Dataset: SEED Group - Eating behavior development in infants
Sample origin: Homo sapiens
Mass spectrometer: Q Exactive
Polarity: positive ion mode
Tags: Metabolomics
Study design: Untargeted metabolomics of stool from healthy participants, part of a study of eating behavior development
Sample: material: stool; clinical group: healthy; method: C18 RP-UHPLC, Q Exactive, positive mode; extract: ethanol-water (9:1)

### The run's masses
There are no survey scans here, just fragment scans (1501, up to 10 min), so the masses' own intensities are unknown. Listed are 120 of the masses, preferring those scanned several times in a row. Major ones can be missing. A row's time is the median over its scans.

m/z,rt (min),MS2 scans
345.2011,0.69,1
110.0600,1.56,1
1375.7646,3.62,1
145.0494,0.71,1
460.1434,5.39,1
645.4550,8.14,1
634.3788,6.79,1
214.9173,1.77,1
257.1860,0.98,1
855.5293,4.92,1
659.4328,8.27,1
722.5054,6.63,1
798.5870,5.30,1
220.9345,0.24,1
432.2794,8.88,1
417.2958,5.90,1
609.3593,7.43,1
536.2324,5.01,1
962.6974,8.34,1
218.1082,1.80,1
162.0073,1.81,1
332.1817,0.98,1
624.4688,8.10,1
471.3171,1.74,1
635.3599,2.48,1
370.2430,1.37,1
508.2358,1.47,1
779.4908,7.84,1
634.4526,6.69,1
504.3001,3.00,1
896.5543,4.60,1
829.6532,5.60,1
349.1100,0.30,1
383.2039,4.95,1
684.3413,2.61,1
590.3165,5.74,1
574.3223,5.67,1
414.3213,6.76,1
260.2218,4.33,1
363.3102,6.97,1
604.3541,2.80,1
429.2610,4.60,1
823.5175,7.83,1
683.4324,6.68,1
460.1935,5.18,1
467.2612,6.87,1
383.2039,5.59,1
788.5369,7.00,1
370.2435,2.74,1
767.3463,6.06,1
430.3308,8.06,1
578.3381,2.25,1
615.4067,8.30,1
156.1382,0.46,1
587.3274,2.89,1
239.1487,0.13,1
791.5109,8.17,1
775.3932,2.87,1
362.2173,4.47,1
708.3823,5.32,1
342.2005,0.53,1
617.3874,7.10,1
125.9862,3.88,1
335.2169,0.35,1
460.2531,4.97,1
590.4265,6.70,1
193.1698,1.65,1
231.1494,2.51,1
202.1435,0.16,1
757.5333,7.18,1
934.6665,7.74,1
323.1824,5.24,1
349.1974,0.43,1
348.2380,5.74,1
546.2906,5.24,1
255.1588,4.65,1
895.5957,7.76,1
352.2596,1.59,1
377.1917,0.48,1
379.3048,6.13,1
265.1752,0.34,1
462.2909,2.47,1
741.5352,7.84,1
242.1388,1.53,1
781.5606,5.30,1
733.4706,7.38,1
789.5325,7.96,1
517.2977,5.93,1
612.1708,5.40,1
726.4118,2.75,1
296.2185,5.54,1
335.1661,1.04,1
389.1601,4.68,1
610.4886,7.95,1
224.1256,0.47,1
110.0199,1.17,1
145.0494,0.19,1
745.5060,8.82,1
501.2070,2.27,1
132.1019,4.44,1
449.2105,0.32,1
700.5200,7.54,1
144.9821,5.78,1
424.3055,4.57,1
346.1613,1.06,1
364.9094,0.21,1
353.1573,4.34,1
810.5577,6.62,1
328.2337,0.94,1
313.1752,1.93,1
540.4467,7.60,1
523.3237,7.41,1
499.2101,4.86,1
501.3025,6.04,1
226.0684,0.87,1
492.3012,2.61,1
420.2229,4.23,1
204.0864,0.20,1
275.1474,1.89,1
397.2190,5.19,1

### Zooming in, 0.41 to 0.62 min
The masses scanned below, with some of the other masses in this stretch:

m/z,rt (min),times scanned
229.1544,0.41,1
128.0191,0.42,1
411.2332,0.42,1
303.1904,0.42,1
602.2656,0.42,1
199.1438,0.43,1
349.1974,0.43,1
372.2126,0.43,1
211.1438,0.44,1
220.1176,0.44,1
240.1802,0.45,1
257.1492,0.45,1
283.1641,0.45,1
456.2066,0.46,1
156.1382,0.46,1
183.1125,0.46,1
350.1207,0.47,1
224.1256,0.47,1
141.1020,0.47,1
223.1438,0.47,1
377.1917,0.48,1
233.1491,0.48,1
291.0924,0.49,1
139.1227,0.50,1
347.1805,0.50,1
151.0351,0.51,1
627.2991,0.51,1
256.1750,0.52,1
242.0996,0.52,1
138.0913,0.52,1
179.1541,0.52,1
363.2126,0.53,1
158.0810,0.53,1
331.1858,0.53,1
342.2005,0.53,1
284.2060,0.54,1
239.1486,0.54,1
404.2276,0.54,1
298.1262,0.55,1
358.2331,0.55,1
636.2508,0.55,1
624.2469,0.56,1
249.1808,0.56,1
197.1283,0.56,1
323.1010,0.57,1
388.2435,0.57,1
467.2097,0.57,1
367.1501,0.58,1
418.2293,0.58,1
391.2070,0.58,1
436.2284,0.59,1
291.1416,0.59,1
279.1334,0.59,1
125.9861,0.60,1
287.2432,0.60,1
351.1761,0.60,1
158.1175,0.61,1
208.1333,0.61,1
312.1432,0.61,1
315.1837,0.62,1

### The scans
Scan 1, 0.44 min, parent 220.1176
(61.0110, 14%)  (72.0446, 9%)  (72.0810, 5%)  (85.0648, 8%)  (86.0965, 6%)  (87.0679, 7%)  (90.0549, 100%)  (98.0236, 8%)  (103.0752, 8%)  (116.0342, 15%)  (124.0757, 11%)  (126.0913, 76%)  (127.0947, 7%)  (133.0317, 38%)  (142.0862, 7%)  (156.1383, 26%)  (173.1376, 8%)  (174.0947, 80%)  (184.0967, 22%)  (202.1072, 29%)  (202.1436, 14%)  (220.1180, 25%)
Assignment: Likely pantothenic acid, CC(C)(CO)C(O)C(=O)NCCC(=O)O or a close isomer (C9H17NO5, [M+H]+). Confidence 0.73.
Candidates for C9H17NO5 [M+H]+, with the chance of each: pantothenic acid, CC(C)(CO)C(O)C(=O)NCCC(=O)O 46%; not listed 54%
Peak formulas, by exact mass: 220.1180 = C9H18NO5+ (precursor); 202.1072 = C9H16NO4+; 184.0967 = C9H14NO3+; 142.0862 = C7H12NO2+; 126.0913 = C7H12NO+; 124.0757 = C7H10NO+; 116.0342 = C4H6NO3+; 103.0752 = C5H11O2+; 98.0236 = C4H4NO2+; 90.0549 = C3H8NO2+; 86.0965 = C5H12N+; 85.0648 = C5H9O+; 72.0810 = C4H10N+; 72.0446 = C3H6NO+

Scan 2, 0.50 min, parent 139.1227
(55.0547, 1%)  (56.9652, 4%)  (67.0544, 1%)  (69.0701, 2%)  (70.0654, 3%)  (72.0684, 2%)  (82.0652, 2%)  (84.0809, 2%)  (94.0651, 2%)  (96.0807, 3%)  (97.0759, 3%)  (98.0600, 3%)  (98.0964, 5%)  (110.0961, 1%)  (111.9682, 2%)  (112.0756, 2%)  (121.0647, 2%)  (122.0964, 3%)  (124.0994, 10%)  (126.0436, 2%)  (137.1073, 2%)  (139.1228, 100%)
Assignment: Ion formula C8H15N2+; adduct and structure open. Confidence 0.90.
Peak formulas, by exact mass: 139.1228 = C8H15N2+ (precursor); 122.0964 = C8H12N+; 110.0961 = C7H12N+; 98.0964 = C6H12N+; 97.0759 = C5H9N2+; 96.0807 = C6H10N+; 94.0651 = C6H8N+; 84.0809 = C5H10N+; 82.0652 = C5H8N+; 70.0654 = C4H8N+; 69.0701 = C5H9+; 67.0544 = C5H7+; 55.0547 = C4H7+

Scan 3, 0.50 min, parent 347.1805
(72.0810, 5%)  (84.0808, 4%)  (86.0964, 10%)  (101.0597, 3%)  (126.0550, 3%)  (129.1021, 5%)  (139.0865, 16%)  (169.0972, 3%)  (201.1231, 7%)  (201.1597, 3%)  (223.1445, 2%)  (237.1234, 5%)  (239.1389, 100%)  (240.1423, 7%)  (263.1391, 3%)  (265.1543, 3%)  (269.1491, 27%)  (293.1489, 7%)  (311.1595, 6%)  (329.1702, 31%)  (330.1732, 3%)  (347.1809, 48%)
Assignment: Ion C15H27N2O7+, likely [M+H]+ of C15H26N2O7; structure open. This scan alone may not settle the call. Confidence 0.71.
Peak formulas, by exact mass: 347.1809 = C15H27N2O7+ (precursor); 329.1702 = C15H25N2O6+; 311.1595 = C15H23N2O5+; 293.1489 = C15H21N2O4+; 269.1491 = C13H21N2O4+; 239.1389 = C12H19N2O3+; 237.1234 = C12H17N2O3+; 201.1231 = C9H17N2O3+; 139.0865 = C7H11N2O+; 129.1021 = C6H13N2O+; 86.0964 = C5H12N+; 72.0810 = C4H10N+

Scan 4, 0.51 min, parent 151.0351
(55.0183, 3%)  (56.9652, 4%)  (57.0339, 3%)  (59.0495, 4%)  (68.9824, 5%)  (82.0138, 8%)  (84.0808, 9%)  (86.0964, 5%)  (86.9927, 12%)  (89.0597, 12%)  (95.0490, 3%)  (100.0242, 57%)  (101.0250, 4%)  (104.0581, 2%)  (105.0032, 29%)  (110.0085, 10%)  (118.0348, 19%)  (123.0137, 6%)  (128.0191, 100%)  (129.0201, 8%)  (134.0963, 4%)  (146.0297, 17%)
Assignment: Likely magnesium adduct ion: MgC5H7N2O2+. Confidence 0.79.

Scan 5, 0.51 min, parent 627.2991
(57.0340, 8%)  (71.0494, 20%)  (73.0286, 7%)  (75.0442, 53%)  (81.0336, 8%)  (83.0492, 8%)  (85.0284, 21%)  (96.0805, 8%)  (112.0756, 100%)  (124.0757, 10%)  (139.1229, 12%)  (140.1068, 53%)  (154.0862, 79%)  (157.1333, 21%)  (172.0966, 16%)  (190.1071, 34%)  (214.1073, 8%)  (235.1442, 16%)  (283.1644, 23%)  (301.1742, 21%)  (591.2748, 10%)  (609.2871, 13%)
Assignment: Precursor loses H2O to 609.2871. Small ions: 157.1333 C8H17N2O+, 154.0862 C8H12NO2+, 140.1068 C8H14NO+, 139.1229 C8H15N2+, 124.0757 C7H10NO+, 112.0756 C6H10NO+, 96.0805 C6H10N+, 85.0284 C4H5O2+, 83.0492 C5H7O+, 81.0336 C5H5O+, 75.0442 C3H7O2+, 73.0286 C3H5O2+, 71.0494 C4H7O+, 57.0340 C3H5O+. Formula candidates: C27H43N6O11+, score 0.08. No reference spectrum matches.

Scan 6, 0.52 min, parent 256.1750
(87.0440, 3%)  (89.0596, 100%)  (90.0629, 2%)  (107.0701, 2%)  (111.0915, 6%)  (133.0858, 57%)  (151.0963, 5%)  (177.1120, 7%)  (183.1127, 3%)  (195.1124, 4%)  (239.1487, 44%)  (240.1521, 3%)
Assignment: Likely pentaethylene glycol, OCCOCCOCCOCCOCCO or a close isomer (C10H22O6, [M+NH4]+). Confidence 0.75. Class: Organooxygen compounds.
Candidates for C10H22O6 [M+NH4]+, with the chance of each: pentaethylene glycol, OCCOCCOCCOCCOCCO 45%; not listed 55%
Peak formulas, by exact mass: 239.1487 = C10H23O6+; 177.1120 = C8H17O4+; 151.0963 = C6H15O4+; 89.0596 = C4H9O2+

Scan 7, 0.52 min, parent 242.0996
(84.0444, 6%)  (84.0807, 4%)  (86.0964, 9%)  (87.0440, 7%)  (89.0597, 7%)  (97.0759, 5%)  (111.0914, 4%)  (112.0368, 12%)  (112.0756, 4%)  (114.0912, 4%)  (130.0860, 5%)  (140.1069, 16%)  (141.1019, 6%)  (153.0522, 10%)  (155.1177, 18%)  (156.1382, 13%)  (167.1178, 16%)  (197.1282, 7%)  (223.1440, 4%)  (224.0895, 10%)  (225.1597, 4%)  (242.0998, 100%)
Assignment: Elutes with scan 1, and together they fit one molecule, C9H17NO5, as [M+H]+ there and [M+Na]+ here. The ion is then C9H17NNaO5+.
Peak formulas, by exact mass: 242.0998 = C9H17NNaO5+ (precursor); 224.0895 = C9H15NNaO4+; 153.0522 = C6H10NaO3+; 140.1069 = C8H14NO+; 130.0860 = C6H12NO2+; 114.0912 = C6H12NO+; 112.0756 = C6H10NO+; 112.0368 = C3H7NNaO2+; 89.0597 = C4H9O2+; 87.0440 = C4H7O2+; 86.0964 = C5H12N+; 84.0807 = C5H10N+; 84.0444 = C4H6NO+

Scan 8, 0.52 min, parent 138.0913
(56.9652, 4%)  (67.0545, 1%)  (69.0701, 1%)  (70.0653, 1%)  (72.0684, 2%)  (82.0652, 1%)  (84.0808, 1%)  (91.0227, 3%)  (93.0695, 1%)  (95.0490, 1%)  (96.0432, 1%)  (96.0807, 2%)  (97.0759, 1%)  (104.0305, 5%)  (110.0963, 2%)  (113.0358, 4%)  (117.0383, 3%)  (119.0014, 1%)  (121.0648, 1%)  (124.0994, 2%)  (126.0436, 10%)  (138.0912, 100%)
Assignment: Ion formula C8H12NO+; adduct and structure open. This scan alone may not settle the call.

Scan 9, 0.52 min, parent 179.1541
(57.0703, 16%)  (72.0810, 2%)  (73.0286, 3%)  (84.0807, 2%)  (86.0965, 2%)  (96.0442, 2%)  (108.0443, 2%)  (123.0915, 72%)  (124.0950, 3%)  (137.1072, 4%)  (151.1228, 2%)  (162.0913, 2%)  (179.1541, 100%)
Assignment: Ion formula C11H19N2+; adduct and structure open. Confidence 1.00.
Peak formulas, by exact mass: 179.1541 = C11H19N2+ (precursor); 137.1072 = C8H13N2+; 123.0915 = C7H11N2+; 57.0703 = C4H9+

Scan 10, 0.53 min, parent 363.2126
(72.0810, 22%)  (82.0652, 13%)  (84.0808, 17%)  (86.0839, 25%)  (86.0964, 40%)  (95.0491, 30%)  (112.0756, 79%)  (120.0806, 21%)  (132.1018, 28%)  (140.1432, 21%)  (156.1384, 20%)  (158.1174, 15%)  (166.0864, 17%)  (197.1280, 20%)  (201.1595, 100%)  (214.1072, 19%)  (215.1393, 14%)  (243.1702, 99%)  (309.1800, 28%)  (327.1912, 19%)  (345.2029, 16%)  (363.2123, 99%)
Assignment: Tentative composition C16H31N2O7+. Confidence 0.59.
Peak formulas, by exact mass: 363.2123 = C16H31N2O7+ (precursor); 345.2029 = C16H29N2O6+; 327.1912 = C16H27N2O5+; 309.1800 = C16H25N2O4+; 243.1702 = C12H23N2O3+; 215.1393 = C10H19N2O3+; 214.1072 = C10H16NO4+; 201.1595 = C10H21N2O2+; 197.1280 = C10H17N2O2+; 166.0864 = C9H12NO2+; 158.1174 = C8H16NO2+; 156.1384 = C9H18NO+; 140.1432 = C9H18N+; 132.1018 = C6H14NO2+; 120.0806 = C8H10N+; 112.0756 = C6H10NO+; 95.0491 = C6H7O+; 86.0964 = C5H12N+; 84.0808 = C5H10N+; 82.0652 = C5H8N+; 72.0810 = C4H10N+

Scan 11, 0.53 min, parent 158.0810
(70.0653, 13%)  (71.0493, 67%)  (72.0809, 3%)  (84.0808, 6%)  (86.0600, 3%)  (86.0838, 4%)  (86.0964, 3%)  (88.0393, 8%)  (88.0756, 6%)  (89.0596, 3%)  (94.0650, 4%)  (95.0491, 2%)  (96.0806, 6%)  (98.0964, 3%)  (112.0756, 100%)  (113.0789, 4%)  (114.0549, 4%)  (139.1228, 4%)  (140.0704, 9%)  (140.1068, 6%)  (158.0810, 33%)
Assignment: Ion C7H12NO3+, likely [M+H]+ of C7H11NO3; structure open. Confidence 0.81.
Peak formulas, by exact mass: 158.0810 = C7H12NO3+ (precursor); 140.0704 = C7H10NO2+; 112.0756 = C6H10NO+; 96.0806 = C6H10N+; 88.0756 = C4H10NO+; 88.0393 = C3H6NO2+; 84.0808 = C5H10N+; 71.0493 = C4H7O+; 70.0653 = C4H8N+

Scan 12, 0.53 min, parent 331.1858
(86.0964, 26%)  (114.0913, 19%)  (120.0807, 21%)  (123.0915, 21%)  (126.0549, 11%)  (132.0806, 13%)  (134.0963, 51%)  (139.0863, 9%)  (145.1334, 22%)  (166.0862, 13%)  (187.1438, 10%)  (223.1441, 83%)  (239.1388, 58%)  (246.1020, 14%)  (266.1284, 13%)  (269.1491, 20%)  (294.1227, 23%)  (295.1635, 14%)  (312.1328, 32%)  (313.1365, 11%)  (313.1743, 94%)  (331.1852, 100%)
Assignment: Tentative composition C15H27N2O6+. Confidence 0.83.
Candidates for C15H26N2O6 [M+H]+, with the chance of each: CC(C)CC(NC(=O)C1OC1C(=O)O)C(=O)NCCCCCO 14%; CC12CN3CC(C)(CN(C1)C3C(O)C(O)C(O)C(O)CO)C2=O 12%; COCc1cc(CC2CCC(O)C(CNCC(O)CO)O2)no1 4%; not listed 70%
Peak formulas, by exact mass: 331.1852 = C15H27N2O6+ (precursor); 313.1743 = C15H25N2O5+; 269.1491 = C13H21N2O4+; 239.1388 = C12H19N2O3+; 223.1441 = C12H19N2O2+; 187.1438 = C9H19N2O2+; 166.0862 = C9H12NO2+; 145.1334 = C7H17N2O+; 139.0863 = C7H11N2O+; 134.0963 = C9H12N+; 132.0806 = C9H10N+; 126.0549 = C6H8NO2+; 123.0915 = C7H11N2+; 120.0807 = C8H10N+; 114.0913 = C6H12NO+; 86.0964 = C5H12N+

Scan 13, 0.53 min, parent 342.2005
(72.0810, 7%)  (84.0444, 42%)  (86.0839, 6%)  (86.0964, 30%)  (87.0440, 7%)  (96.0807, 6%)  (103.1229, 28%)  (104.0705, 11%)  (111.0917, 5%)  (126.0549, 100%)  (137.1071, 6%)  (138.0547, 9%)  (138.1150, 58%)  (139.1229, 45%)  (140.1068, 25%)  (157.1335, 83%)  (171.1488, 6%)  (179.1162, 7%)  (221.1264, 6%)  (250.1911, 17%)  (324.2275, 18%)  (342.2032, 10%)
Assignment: Small ions: 157.1335 C8H17N2O+, 140.1068 C8H14NO+, 139.1229 C8H15N2+, 138.0547 C7H8NO2+, 137.1071 C8H13N2+, 126.0549 C6H8NO2+, 111.0917 C6H11N2+, 104.0705 C4H10NO2+, 103.1229 C5H15N2+, 96.0807 C6H10N+, 87.0440 C4H7O2+, 86.0964 C5H12N+, 84.0444 C4H6NO+, 72.0810 C4H10N+. Possible markers: 86.0964 (leucine or isoleucine immonium), 84.0444 (glutamate or glutamine fragment). No confident formula. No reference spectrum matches.

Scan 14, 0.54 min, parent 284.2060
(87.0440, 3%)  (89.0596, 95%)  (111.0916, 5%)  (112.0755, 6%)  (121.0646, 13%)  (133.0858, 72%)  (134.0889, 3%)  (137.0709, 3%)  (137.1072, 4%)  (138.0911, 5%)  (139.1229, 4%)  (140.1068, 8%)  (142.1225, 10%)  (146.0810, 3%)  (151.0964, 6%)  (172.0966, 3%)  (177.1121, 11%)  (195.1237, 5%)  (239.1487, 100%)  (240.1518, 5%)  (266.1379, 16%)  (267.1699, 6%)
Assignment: [M+NH4]+ of C12H26O6; best candidate, uncertain: 3,6,9,12,15-Pentaoxaheptadecan-1-ol, CCOCCOCCOCCOCCOCCO. Confidence 0.52. Class: Organooxygen compounds.
Candidates for C12H26O6 [M+NH4]+, with the chance of each: 3,6,9,12,15-Pentaoxaheptadecan-1-ol, CCOCCOCCOCCOCCOCCO 52%; not listed 48%
Peak formulas, by exact mass: 239.1487 = C10H23O6+; 151.0964 = C6H15O4+; 121.0646 = C8H9O+; 89.0596 = C4H9O2+

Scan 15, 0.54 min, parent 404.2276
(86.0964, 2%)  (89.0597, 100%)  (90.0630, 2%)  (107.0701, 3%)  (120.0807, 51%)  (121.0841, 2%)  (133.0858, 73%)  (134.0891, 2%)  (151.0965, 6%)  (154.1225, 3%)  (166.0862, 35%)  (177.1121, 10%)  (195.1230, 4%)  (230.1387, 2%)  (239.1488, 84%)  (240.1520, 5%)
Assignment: Formula candidates: C19H34NO8+, score 0.78. The first would be C19H30O8 as [M+NH4]+. Assuming C19H34NO8+: assigned product ions: 239.1488 C10H23O6+, 195.1230 C8H19O5+, 177.1121 C8H17O4+, 166.0862 C9H12NO2+, 151.0965 C6H15O4+, 89.0597 C4H9O2+. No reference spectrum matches.

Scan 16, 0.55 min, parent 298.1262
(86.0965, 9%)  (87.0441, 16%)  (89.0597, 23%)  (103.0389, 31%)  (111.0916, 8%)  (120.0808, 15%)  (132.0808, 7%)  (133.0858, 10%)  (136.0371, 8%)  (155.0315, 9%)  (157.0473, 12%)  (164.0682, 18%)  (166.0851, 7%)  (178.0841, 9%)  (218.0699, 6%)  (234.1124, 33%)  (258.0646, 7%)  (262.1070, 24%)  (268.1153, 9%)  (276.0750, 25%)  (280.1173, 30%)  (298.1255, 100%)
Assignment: Tentative composition C12H21NNaO6+. Another ion of the same compound would help confirm this. Confidence 0.55.
Peak formulas, by exact mass: 298.1255 = C12H21NNaO6+ (precursor); 268.1153 = C11H19NNaO5+; 178.0841 = C8H13NNaO2+; 164.0682 = C7H11NNaO2+; 157.0473 = C5H10NaO4+; 155.0315 = C5H8NaO4+; 136.0371 = C5H7NNaO2+; 132.0808 = C9H10N+; 120.0808 = C8H10N+; 103.0389 = C4H7O3+; 89.0597 = C4H9O2+; 87.0441 = C4H7O2+; 86.0965 = C5H12N+

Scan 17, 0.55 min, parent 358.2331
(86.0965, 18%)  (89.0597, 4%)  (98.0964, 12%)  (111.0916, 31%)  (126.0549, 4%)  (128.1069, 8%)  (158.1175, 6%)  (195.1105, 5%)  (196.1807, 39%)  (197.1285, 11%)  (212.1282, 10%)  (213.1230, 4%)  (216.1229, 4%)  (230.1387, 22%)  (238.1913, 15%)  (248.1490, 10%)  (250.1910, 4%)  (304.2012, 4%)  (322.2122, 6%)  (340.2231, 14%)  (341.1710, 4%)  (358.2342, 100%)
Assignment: Tentative composition C17H32N3O5+. Another ion of the same compound would help confirm this. Confidence 0.61.
Peak formulas, by exact mass: 358.2342 = C17H32N3O5+ (precursor); 340.2231 = C17H30N3O4+; 322.2122 = C17H28N3O3+; 304.2012 = C17H26N3O2+; 250.1910 = C14H24N3O+; 248.1490 = C11H22NO5+; 238.1913 = C13H24N3O+; 230.1387 = C11H20NO4+; 216.1229 = C10H18NO4+; 213.1230 = C10H17N2O3+; 212.1282 = C11H18NO3+; 197.1285 = C10H17N2O2+; 196.1807 = C11H22N3+; 158.1175 = C8H16NO2+; 128.1069 = C7H14NO+; 126.0549 = C6H8NO2+; 111.0916 = C6H11N2+; 98.0964 = C6H12N+; 86.0965 = C5H12N+

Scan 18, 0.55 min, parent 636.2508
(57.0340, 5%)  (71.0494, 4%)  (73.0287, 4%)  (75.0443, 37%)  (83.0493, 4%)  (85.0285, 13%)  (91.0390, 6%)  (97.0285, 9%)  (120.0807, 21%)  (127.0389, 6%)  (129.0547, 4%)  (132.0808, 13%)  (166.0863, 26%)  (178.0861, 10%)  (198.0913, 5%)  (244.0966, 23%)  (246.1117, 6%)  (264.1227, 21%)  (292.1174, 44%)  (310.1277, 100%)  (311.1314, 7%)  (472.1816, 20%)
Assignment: Ion C27H42NO16+, likely [M+H]+ of C27H41NO16; structure open. Confidence 0.87. Class: Organooxygen compounds.
Peak formulas, by exact mass: 472.1816 = C21H30NO11+; 310.1277 = C15H20NO6+; 292.1174 = C15H18NO5+; 264.1227 = C14H18NO4+; 246.1117 = C14H16NO3+; 244.0966 = C14H14NO3+; 198.0913 = C13H12NO+; 178.0861 = C10H12NO2+; 166.0863 = C9H12NO2+; 132.0808 = C9H10N+; 127.0389 = C6H7O3+; 120.0807 = C8H10N+; 97.0285 = C5H5O2+; 91.0390 = C3H7O3+; 85.0285 = C4H5O2+; 83.0493 = C5H7O+; 75.0443 = C3H7O2+; 57.0340 = C3H5O+

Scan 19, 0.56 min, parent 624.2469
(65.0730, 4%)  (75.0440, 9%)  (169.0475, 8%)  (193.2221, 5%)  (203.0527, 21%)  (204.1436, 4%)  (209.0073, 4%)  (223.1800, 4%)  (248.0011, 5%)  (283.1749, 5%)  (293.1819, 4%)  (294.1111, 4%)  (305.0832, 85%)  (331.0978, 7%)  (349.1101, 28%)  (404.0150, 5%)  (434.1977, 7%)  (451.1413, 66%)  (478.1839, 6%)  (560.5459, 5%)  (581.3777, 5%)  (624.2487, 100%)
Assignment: Ion C24H43NNaO16+, likely [M+Na]+ of C24H43NO16; structure open. Another ion of the same compound would help confirm this. Confidence 0.72.
Peak formulas, by exact mass: 624.2487 = C24H43NNaO16+ (precursor); 451.1413 = C16H28NaO13+; 434.1977 = C17H33NNaO10+; 349.1101 = C12H22NaO10+; 331.0978 = C21H15O4+; 283.1749 = C12H27O7+; 248.0011 = C5H7NNaO9+; 209.0073 = C9H5O6+; 203.0527 = C6H12NaO6+; 169.0475 = C6H10NaO4+; 75.0440 = C3H7O2+

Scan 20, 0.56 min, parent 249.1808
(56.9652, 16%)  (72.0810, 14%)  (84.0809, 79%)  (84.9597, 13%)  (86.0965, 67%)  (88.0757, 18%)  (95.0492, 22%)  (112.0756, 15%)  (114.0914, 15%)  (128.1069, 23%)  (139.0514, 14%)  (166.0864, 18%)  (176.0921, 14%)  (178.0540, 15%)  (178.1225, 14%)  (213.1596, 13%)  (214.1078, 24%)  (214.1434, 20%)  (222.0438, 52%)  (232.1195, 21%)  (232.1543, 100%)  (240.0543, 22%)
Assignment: Ion formula C11H25N2O4+; adduct and structure open. Confidence 0.96.
Peak formulas, by exact mass: 232.1543 = C11H22NO4+; 214.1434 = C11H20NO3+; 213.1596 = C11H21N2O2+; 178.1225 = C11H16NO+; 176.0921 = C7H14NO4+; 128.1069 = C7H14NO+; 114.0914 = C6H12NO+; 112.0756 = C6H10NO+; 95.0492 = C6H7O+; 88.0757 = C4H10NO+; 86.0965 = C5H12N+; 84.0809 = C5H10N+; 72.0810 = C4H10N+

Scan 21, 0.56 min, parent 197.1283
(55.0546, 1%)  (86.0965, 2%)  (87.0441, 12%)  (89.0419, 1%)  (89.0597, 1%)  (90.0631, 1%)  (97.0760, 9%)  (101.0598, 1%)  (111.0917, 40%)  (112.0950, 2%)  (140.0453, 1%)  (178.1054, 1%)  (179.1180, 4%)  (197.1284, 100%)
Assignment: Ion formula C10H17N2O2+; adduct and structure open. Confidence 1.00.
Peak formulas, by exact mass: 197.1284 = C10H17N2O2+ (precursor); 179.1180 = C10H15N2O+; 111.0917 = C6H11N2+; 97.0760 = C5H9N2+; 87.0441 = C4H7O2+; 86.0965 = C5H12N+

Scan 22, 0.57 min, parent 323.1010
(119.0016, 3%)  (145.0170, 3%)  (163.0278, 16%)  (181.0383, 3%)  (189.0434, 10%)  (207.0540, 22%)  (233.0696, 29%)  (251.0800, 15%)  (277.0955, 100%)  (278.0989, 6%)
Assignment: Reads as metal adduct ion. Confidence 0.51.

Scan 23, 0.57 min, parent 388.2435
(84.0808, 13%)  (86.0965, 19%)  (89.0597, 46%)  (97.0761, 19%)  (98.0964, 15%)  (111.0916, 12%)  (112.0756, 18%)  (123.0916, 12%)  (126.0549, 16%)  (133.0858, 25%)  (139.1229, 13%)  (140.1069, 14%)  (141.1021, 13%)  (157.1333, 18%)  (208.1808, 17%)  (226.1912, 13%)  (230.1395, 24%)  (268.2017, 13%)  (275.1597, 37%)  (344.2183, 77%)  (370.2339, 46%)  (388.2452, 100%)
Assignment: Tentative composition C18H34N3O6+. Confidence 0.82.
Peak formulas, by exact mass: 388.2452 = C18H34N3O6+ (precursor); 370.2339 = C18H32N3O5+; 344.2183 = C16H30N3O5+; 275.1597 = C12H23N2O5+; 268.2017 = C14H26N3O2+; 230.1395 = C11H20NO4+; 226.1912 = C12H24N3O+; 208.1808 = C12H22N3+; 157.1333 = C8H17N2O+; 141.1021 = C7H13N2O+; 140.1069 = C8H14NO+; 139.1229 = C8H15N2+; 126.0549 = C6H8NO2+; 123.0916 = C7H11N2+; 112.0756 = C6H10NO+; 111.0916 = C6H11N2+; 98.0964 = C6H12N+; 97.0761 = C5H9N2+; 89.0597 = C4H9O2+; 86.0965 = C5H12N+; 84.0808 = C5H10N+

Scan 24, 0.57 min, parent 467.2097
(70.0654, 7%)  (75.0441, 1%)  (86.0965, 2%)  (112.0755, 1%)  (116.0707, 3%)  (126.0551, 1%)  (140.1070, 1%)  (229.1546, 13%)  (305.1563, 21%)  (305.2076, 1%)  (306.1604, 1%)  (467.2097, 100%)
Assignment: Precursor loses C6H10O5 to 305.1563. Small ions: 116.0707 C5H10NO2+, 86.0965 C5H12N+, 75.0441 C3H7O2+, 70.0654 C4H8N+. Possible markers: 70.0654 (proline immonium). No confident formula. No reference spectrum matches.

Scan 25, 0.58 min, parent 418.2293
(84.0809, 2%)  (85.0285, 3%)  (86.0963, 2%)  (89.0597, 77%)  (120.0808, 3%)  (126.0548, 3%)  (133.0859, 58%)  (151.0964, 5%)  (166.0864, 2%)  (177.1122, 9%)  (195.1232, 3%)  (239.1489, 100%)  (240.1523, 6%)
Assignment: Ion C16H36NO11+, likely [M+NH4]+ of C16H32O11; structure open. Confidence 0.99. Class: Organooxygen compounds.
Candidates for C16H32O11 [M+NH4]+, with the chance of each: OCCOCCOCCOCCOCCOC1OC(CO)C(O)C(O)C1O (in silico) 20%; not listed 80%
Peak formulas, by exact mass: 239.1489 = C10H23O6+; 177.1122 = C8H17O4+; 151.0964 = C6H15O4+; 89.0597 = C4H9O2+

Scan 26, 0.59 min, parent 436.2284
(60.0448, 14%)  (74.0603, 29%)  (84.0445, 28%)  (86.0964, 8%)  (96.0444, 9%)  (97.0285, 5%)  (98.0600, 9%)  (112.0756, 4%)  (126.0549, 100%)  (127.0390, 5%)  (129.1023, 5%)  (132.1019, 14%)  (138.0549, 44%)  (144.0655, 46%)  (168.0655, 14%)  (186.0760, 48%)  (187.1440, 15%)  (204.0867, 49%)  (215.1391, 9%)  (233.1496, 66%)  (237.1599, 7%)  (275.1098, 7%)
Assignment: Ion C18H34N3O9+, likely [M+H]+ of C18H33N3O9; structure open. Confidence 0.99. Class: Organooxygen compounds.
Candidates for C18H33N3O9 [M+H]+, with the chance of each: CC(=O)NC1C(OC(C)C(N)C(=O)NC(CC(C)C)C(=O)O)OC(CO)C(O)C1O (in silico) 10%; CCC(C)C(NC(=O)C(N)C(C)OC1OC(CO)C(O)C(O)C1NC(C)=O)C(=O)O (in silico) 6%; not listed 84%
Peak formulas, by exact mass: 237.1599 = C13H21N2O2+; 233.1496 = C10H21N2O4+; 215.1391 = C10H19N2O3+; 204.0867 = C8H14NO5+; 187.1440 = C9H19N2O2+; 186.0760 = C8H12NO4+; 168.0655 = C8H10NO3+; 144.0655 = C6H10NO3+; 138.0549 = C7H8NO2+; 132.1019 = C6H14NO2+; 129.1023 = C6H13N2O+; 127.0390 = C6H7O3+; 126.0549 = C6H8NO2+; 112.0756 = C6H10NO+; 98.0600 = C5H8NO+; 97.0285 = C5H5O2+; 96.0444 = C5H6NO+; 86.0964 = C5H12N+; 84.0445 = C4H6NO+; 74.0603 = C3H8NO+; 60.0448 = C2H6NO+

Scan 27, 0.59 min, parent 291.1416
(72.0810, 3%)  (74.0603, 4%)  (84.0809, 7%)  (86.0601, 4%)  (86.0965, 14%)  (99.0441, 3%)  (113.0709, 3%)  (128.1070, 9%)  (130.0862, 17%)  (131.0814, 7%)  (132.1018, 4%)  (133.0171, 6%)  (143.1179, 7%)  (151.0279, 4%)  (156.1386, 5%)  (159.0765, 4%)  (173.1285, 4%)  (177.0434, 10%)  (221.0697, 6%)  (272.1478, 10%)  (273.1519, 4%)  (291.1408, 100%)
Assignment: Small ions: 173.1285 C8H17N2O2+, 159.0765 C6H11N2O3+, 156.1386 C9H18NO+, 143.1179 C7H15N2O+, 132.1018 C6H14NO2+, 131.0814 C5H11N2O2+, 130.0862 C6H12NO2+, 128.1070 C7H14NO+, 113.0709 C5H9N2O+, 99.0441 C5H7O2+, 86.0965 C5H12N+, 86.0601 C4H8NO+, 84.0809 C5H10N+, 74.0603 C3H8NO+, 72.0810 C4H10N+. Possible markers: 86.0965 (leucine or isoleucine immonium), 84.0809 (lysine or pipecolate immonium). No confident formula. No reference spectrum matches.

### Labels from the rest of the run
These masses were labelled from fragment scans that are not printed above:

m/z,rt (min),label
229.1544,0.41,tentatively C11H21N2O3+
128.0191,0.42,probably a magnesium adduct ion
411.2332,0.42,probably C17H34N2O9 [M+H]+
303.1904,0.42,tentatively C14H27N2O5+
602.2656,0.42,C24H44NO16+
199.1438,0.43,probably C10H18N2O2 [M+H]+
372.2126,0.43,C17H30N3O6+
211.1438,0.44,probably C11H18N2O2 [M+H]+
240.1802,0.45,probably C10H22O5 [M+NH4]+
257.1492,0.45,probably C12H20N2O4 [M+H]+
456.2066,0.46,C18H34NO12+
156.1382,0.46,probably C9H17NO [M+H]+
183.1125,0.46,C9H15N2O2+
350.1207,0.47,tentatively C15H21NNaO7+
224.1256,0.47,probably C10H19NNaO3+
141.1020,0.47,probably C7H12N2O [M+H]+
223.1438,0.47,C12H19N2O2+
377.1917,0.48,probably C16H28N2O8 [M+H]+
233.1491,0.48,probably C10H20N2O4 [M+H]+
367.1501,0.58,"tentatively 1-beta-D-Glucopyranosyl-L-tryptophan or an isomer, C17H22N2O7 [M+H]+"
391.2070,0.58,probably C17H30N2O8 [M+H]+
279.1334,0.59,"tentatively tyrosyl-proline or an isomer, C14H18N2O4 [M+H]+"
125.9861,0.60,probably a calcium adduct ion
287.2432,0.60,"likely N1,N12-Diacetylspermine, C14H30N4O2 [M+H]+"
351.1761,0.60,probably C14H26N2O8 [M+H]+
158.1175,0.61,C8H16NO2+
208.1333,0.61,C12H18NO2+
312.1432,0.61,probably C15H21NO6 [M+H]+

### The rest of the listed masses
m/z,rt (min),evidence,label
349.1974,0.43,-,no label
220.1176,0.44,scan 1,"likely pantothenic acid or an isomer, C9H17NO5 [M+H]+"
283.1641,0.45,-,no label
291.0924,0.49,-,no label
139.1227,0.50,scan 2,C8H15N2+
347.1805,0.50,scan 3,probably C15H26N2O7 [M+H]+
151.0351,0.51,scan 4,probably a magnesium adduct ion
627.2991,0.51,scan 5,no label
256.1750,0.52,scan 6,"likely pentaethylene glycol or an isomer, C10H22O6 [M+NH4]+, usually a lab contaminant"
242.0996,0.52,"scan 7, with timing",probably [M+Na]+ of the molecule that gives 220.1176 (likely pantothenic acid or an isomer)
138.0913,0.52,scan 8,probably C8H12NO+
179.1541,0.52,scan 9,C11H19N2+
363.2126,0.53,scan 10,tentatively C16H31N2O7+
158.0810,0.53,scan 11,probably C7H11NO3 [M+H]+
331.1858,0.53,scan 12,tentatively C15H27N2O6+
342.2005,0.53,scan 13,no label
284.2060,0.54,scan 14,"tentatively 3,6,9,12,15-Pentaoxaheptadecan-1-ol, C12H26O6 [M+NH4]+, usually a lab contaminant"
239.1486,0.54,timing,"probably [M+H]+ of the molecule that gives 256.1750 (likely pentaethylene glycol or an isomer), usually a lab contaminant"
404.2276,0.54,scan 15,no label
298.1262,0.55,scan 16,tentatively C12H21NNaO6+
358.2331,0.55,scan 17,tentatively C17H32N3O5+
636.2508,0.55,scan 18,probably C27H41NO16 [M+H]+
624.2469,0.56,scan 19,probably C24H43NO16 [M+Na]+
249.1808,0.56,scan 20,C11H25N2O4+
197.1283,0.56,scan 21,C10H17N2O2+
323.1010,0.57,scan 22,probably a metal adduct ion
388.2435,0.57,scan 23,tentatively C18H34N3O6+
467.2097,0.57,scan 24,no label
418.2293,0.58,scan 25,probably C16H32O11 [M+NH4]+
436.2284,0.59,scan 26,probably C18H33N3O9 [M+H]+
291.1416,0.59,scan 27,no label
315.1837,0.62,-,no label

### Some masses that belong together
- At 0.44 min, 2 masses probably come from one molecule, likely pantothenic acid or an isomer (C9H17NO5): 220.1176 [M+H]+ and 242.0996 [M+Na]+.
- At 0.52 min, 2 masses probably come from one molecule, likely pentaethylene glycol or an isomer (C10H22O6), usually a lab contaminant: 256.1750 [M+NH4]+ and 239.1486 [M+H]+.